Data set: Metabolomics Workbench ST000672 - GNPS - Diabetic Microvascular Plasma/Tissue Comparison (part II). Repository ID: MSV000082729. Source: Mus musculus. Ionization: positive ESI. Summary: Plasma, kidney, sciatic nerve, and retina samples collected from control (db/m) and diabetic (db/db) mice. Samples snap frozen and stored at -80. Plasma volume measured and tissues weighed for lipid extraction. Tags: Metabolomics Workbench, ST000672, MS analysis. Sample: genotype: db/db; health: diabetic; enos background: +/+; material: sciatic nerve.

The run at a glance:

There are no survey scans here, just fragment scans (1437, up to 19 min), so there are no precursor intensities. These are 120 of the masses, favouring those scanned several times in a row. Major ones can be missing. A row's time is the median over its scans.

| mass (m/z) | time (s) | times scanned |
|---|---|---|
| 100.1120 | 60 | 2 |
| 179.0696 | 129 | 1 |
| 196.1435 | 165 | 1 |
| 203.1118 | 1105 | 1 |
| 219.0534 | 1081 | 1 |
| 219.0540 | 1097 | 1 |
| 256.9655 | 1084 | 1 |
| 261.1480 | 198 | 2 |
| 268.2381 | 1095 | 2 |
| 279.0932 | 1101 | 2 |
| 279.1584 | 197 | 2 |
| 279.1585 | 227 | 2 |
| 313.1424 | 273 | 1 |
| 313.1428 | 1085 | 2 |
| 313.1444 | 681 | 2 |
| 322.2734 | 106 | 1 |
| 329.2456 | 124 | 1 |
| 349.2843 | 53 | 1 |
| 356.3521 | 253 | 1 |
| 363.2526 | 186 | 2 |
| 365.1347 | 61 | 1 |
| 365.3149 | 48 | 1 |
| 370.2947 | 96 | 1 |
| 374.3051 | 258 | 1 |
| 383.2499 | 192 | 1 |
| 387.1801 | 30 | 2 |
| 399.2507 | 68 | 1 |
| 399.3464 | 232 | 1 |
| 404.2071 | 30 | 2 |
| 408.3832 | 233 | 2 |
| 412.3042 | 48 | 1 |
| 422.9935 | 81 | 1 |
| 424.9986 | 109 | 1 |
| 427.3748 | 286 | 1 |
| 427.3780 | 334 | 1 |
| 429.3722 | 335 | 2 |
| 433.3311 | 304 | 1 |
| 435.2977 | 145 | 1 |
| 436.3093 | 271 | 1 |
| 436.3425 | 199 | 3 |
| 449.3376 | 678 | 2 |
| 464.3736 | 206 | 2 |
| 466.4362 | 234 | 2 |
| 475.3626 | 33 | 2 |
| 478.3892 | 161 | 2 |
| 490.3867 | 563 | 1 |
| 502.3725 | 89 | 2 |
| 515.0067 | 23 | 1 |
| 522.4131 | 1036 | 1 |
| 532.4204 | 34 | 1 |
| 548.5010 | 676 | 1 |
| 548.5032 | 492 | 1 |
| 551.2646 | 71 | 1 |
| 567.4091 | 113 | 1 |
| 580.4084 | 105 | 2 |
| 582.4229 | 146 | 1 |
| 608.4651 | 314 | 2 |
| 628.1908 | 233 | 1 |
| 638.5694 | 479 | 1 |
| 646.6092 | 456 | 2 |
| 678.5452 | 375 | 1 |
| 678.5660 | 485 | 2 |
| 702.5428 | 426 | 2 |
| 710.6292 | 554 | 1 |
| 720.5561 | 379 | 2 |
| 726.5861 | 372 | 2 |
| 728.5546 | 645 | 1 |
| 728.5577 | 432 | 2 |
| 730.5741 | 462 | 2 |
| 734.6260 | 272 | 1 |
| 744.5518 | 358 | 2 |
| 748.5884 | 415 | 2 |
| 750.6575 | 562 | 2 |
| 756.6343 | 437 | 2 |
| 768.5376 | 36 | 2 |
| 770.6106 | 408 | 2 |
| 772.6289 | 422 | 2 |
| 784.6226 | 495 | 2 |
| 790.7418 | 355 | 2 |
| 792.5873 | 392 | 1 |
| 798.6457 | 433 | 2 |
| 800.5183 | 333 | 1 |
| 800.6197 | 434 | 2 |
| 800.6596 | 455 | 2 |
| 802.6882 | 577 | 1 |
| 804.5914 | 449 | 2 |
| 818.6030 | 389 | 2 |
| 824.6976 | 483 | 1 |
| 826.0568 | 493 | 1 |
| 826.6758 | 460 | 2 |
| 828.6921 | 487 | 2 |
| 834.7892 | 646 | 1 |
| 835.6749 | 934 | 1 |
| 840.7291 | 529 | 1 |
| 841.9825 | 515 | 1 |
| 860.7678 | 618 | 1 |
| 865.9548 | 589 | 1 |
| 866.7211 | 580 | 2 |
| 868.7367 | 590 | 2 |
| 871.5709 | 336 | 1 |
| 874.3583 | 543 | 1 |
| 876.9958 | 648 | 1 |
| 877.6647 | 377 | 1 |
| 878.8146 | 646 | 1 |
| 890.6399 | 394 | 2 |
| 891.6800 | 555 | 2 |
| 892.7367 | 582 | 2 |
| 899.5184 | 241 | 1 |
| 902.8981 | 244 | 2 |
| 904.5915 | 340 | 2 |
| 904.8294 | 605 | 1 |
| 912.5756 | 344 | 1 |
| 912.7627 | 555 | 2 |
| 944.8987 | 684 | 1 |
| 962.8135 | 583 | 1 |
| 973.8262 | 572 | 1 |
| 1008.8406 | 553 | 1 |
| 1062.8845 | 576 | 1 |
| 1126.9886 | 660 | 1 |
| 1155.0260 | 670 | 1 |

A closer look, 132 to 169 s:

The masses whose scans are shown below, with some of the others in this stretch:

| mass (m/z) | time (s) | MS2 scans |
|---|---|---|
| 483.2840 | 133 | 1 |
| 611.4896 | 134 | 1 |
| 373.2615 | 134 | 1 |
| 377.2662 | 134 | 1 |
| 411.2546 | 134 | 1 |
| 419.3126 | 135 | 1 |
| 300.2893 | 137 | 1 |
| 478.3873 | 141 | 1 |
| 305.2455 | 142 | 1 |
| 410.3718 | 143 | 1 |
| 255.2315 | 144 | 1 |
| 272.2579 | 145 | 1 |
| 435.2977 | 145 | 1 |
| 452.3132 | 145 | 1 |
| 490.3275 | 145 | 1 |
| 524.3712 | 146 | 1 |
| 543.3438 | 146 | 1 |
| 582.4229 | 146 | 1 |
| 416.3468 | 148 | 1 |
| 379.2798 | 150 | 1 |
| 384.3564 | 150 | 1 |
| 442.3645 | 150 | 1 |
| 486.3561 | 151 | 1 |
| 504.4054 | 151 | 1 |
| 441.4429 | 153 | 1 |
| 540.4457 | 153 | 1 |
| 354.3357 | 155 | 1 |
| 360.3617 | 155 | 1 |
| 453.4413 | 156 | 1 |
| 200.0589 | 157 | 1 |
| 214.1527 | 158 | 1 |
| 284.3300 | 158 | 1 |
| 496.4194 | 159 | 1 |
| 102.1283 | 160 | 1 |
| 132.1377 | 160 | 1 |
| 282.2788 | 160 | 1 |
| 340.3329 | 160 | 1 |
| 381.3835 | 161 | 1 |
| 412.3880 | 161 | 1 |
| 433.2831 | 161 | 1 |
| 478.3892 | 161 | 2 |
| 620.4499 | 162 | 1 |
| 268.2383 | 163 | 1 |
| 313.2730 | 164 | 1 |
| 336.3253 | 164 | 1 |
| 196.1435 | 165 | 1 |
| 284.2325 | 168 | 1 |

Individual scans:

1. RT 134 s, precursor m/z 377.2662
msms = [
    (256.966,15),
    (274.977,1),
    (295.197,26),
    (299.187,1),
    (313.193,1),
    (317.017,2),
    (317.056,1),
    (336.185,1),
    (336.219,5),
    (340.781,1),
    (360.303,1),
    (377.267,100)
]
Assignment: Ion formula probably C21H38NaO4+. Another ion of the same compound would help confirm this.

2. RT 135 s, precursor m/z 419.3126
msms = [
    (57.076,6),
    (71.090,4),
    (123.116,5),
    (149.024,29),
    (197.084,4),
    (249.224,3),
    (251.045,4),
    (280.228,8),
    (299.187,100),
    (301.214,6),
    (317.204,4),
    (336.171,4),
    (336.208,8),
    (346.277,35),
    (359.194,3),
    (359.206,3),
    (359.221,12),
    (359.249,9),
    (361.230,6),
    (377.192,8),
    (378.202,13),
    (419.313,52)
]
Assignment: Ion formula probably C26H43O4+. This spectrum alone may not be enough to confirm it.

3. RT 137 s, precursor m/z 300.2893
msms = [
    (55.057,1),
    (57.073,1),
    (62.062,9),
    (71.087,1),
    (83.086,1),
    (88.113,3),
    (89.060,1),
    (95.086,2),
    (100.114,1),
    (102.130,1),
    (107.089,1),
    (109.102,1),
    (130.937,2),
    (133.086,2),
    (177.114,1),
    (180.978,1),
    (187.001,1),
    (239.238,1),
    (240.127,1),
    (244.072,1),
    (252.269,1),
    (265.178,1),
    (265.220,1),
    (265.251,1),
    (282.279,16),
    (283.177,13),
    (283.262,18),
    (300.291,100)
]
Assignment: Fragment formulas: 283.262 C18H35O2+, 282.279 C18H36NO+, 95.086 C7H11+. Tentatively Palmitoylethanolamide, CCCCCCCCCCCCCCCC(=O)NCCO or a related isomer (C18H37NO2, [M+H]+).

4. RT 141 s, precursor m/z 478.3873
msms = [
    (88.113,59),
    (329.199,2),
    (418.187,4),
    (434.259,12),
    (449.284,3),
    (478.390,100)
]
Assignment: The ion is C29H52NO4+. A better scan would help confirm this.

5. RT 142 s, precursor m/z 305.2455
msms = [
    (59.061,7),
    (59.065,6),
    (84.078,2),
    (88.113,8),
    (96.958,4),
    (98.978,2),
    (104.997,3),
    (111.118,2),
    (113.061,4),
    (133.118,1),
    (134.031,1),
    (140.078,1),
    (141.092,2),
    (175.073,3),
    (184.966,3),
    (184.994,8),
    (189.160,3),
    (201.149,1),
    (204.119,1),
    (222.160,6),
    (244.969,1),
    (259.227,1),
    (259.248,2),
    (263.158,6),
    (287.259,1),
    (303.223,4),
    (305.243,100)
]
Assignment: Ion formula probably C18H34NaO2+. Another ion of the same compound would help confirm this.

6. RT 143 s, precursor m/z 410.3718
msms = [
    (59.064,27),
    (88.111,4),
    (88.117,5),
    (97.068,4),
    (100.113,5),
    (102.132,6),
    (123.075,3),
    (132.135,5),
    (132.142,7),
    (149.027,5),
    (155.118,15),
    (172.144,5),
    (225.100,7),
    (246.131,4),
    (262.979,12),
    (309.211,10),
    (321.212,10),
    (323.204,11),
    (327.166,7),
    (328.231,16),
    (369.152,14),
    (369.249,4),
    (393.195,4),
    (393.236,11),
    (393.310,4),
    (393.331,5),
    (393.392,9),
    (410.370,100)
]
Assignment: By mass alone: 172.144 C8H18N3O+, 100.113 C6H14N+.

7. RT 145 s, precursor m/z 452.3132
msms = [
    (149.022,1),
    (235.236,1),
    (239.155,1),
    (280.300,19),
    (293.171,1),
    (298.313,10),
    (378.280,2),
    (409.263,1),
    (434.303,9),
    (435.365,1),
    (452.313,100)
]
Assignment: Peaks explained: 434.303 C22H45NO5P+, 298.313 C19H40NO+, 280.300 C19H38N+. A weak lead: LPE O-17:1, C22H46NO6P, [M+H]+.

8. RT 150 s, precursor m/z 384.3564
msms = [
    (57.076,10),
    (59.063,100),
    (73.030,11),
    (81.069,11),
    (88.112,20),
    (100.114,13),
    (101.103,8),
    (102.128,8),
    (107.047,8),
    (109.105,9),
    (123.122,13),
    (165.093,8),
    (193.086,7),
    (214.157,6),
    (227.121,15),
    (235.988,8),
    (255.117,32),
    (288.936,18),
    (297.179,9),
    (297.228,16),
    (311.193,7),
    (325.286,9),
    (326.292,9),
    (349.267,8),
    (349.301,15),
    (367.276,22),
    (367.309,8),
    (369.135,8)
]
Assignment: By mass alone: 102.128 C6H16N+, 88.112 C5H14N+, 81.069 C6H9+.

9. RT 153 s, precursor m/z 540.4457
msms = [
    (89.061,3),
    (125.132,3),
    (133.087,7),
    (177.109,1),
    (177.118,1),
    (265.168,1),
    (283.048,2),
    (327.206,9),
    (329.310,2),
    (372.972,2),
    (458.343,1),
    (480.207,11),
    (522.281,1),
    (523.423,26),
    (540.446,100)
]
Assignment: Mass differences fit NH3 to 523.423. By mass alone: 125.132 C9H17+, 89.061 C4H9O2+.

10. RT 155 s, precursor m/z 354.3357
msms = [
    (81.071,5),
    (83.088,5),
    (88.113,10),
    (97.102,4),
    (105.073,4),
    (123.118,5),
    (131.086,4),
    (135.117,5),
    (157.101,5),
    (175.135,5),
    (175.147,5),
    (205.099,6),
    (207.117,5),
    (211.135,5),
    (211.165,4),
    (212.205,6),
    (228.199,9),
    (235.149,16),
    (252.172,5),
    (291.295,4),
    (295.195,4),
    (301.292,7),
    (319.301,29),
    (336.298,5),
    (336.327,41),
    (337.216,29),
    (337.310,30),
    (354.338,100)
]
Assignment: Ion formula probably C22H44NO2+.

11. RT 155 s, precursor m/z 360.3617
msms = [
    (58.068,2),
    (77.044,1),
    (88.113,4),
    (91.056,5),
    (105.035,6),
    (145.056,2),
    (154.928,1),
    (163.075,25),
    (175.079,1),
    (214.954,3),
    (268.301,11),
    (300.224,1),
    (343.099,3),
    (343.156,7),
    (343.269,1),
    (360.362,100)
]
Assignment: Fragment formulas: 268.301 C18H38N+, 88.113 C5H14N+. The ion is C25H46N+.

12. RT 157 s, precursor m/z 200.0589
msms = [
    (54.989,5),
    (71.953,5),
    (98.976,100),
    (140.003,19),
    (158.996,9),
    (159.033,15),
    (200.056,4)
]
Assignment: Reads as calcium adduct ion (CaC7H14NO3+).

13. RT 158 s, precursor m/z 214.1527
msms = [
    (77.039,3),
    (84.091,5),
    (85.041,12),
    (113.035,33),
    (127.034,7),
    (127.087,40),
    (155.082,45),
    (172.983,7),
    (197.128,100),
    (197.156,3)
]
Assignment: Assigned ions: 197.128 C10H17N2O2+, 155.082 C7H11N2O2+. Ion formula probably C10H20N3O2+.

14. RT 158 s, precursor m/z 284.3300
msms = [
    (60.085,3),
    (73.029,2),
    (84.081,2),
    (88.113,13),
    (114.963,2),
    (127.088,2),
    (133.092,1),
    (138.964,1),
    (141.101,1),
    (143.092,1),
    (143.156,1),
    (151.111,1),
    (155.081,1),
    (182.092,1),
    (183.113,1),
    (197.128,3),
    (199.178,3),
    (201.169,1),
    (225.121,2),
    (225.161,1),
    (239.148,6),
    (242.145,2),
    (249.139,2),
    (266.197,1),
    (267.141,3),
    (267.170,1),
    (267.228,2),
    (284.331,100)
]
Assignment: Ion formula probably C19H42N+.

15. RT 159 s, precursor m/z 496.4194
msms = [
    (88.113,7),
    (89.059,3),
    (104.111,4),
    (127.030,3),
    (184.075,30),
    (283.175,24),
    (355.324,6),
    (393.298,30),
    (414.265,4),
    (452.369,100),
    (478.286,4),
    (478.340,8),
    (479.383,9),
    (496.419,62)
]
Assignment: The ion is C26H58NO7+. A better scan would help confirm this.

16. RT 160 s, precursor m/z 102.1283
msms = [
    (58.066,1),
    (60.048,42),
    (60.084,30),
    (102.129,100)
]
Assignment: Ion formula probably C6H16N+.

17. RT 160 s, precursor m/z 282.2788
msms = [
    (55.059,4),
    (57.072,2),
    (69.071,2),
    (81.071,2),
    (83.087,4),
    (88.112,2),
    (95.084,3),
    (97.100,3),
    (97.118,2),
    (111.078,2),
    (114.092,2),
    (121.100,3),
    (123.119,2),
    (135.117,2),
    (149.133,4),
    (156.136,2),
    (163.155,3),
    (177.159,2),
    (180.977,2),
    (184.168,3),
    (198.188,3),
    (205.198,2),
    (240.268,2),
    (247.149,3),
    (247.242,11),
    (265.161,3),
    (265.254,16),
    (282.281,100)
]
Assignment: Assigned product ions: 265.254 C18H33O+, 247.242 C18H31+, 149.133 C11H17+, 83.087 C6H11+. C18H36NO+; most likely C18H35NO as [M+H]+. No structure assigned.

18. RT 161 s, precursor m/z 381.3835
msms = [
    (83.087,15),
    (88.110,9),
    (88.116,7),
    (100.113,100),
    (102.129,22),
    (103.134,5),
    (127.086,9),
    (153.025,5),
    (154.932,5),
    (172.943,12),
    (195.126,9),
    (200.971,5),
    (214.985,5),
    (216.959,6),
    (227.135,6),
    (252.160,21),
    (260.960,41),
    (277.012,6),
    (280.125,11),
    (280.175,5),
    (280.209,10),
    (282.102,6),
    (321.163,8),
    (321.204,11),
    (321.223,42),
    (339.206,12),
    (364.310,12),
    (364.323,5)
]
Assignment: Fragment formulas: 127.086 C6H11N2O+, 100.113 C6H14N+. Ion formula probably C24H49N2O+.

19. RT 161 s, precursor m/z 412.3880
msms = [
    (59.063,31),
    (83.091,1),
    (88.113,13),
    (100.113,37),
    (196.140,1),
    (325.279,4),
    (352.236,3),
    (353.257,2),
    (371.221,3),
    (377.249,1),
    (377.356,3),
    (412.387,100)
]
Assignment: By mass alone: 100.113 C6H14N+, 88.113 C5H14N+.

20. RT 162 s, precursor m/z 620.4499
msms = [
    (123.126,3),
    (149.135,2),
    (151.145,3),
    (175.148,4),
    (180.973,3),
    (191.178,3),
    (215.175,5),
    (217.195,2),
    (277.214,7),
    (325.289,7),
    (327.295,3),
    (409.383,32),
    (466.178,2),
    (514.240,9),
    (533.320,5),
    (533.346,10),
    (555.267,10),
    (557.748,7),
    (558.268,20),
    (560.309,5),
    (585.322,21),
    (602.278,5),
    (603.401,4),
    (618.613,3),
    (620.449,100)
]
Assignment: Fragments: 533.346 C31H49O7+, 409.383 C30H49+. Ion formula probably C36H62NO7+.

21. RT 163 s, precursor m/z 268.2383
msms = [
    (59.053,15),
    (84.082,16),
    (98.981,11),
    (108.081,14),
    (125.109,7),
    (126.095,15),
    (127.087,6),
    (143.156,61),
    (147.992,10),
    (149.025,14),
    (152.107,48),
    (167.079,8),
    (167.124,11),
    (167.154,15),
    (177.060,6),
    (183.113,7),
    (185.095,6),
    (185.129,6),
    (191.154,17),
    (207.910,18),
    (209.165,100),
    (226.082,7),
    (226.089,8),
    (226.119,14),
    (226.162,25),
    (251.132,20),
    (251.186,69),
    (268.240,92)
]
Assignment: Mass differences fit C3H9N to 209.165. By mass alone: 143.156 C8H19N2+, 108.081 C7H10N+.

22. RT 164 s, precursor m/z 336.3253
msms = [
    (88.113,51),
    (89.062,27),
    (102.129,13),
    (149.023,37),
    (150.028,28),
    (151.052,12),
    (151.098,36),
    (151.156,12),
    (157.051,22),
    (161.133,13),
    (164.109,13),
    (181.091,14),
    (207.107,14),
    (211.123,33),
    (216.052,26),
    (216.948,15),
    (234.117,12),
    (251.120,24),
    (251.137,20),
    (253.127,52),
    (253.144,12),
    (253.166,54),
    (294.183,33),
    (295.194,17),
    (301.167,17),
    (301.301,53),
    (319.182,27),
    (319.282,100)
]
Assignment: By mass alone: 102.129 C6H16N+, 88.113 C5H14N+.

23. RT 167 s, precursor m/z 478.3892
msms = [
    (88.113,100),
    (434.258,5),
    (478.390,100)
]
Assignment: The ion is C29H52NO4+. A better scan would help confirm this.

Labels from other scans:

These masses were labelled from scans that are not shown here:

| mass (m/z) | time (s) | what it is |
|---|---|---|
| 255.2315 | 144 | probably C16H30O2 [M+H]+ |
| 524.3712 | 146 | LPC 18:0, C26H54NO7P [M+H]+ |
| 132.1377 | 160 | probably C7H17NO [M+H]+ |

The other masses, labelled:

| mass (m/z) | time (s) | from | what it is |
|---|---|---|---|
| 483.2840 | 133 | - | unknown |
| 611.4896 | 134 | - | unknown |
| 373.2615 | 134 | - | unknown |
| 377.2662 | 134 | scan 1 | tentatively C21H38NaO4+ |
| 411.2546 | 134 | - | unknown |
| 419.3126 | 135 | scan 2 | tentatively C26H43O4+ |
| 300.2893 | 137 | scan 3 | tentatively Palmitoylethanolamide or an isomer, C18H37NO2 [M+H]+ |
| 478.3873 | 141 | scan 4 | probably C29H52NO4+ |
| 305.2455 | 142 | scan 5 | tentatively C18H34NaO2+ |
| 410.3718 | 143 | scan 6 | unknown |
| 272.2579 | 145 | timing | probably [M+NH4]+ of the molecule that gives 255.2315 (C16H30O2) |
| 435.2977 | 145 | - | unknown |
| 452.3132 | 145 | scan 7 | tentatively LPE O-17:1, C22H46NO6P [M+H]+ |
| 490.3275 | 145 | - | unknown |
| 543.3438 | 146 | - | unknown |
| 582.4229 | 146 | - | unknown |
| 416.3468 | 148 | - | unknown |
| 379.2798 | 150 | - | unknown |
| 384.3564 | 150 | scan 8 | unknown |
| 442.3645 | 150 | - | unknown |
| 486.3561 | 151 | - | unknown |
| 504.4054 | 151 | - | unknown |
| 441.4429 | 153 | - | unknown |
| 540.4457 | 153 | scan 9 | unknown |
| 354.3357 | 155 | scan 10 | tentatively C22H44NO2+ |
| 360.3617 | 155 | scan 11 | probably C25H46N+ |
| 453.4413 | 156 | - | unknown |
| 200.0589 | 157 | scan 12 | probably a calcium adduct ion |
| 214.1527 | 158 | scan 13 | tentatively C10H20N3O2+ |
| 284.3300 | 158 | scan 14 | tentatively C19H42N+ |
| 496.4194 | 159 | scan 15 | probably C26H58NO7+ |
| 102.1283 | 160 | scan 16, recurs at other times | tentatively C6H16N+ (perhaps background, or a peak's tail) |
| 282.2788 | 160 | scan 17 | probably C18H35NO [M+H]+ |
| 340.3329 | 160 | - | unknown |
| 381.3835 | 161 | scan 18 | tentatively C24H49N2O+ |
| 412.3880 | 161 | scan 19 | unknown |
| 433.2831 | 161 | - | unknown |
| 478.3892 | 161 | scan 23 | probably C29H52NO4+ |
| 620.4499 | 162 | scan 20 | tentatively C36H62NO7+ |
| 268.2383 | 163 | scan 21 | unknown |
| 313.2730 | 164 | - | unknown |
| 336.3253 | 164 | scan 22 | unknown |
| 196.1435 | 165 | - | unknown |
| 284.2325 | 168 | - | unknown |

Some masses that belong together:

- At 144 s, 2 masses probably come from one molecule, C16H30O2: 255.2315 [M+H]+ and 272.2579 [M+NH4]+.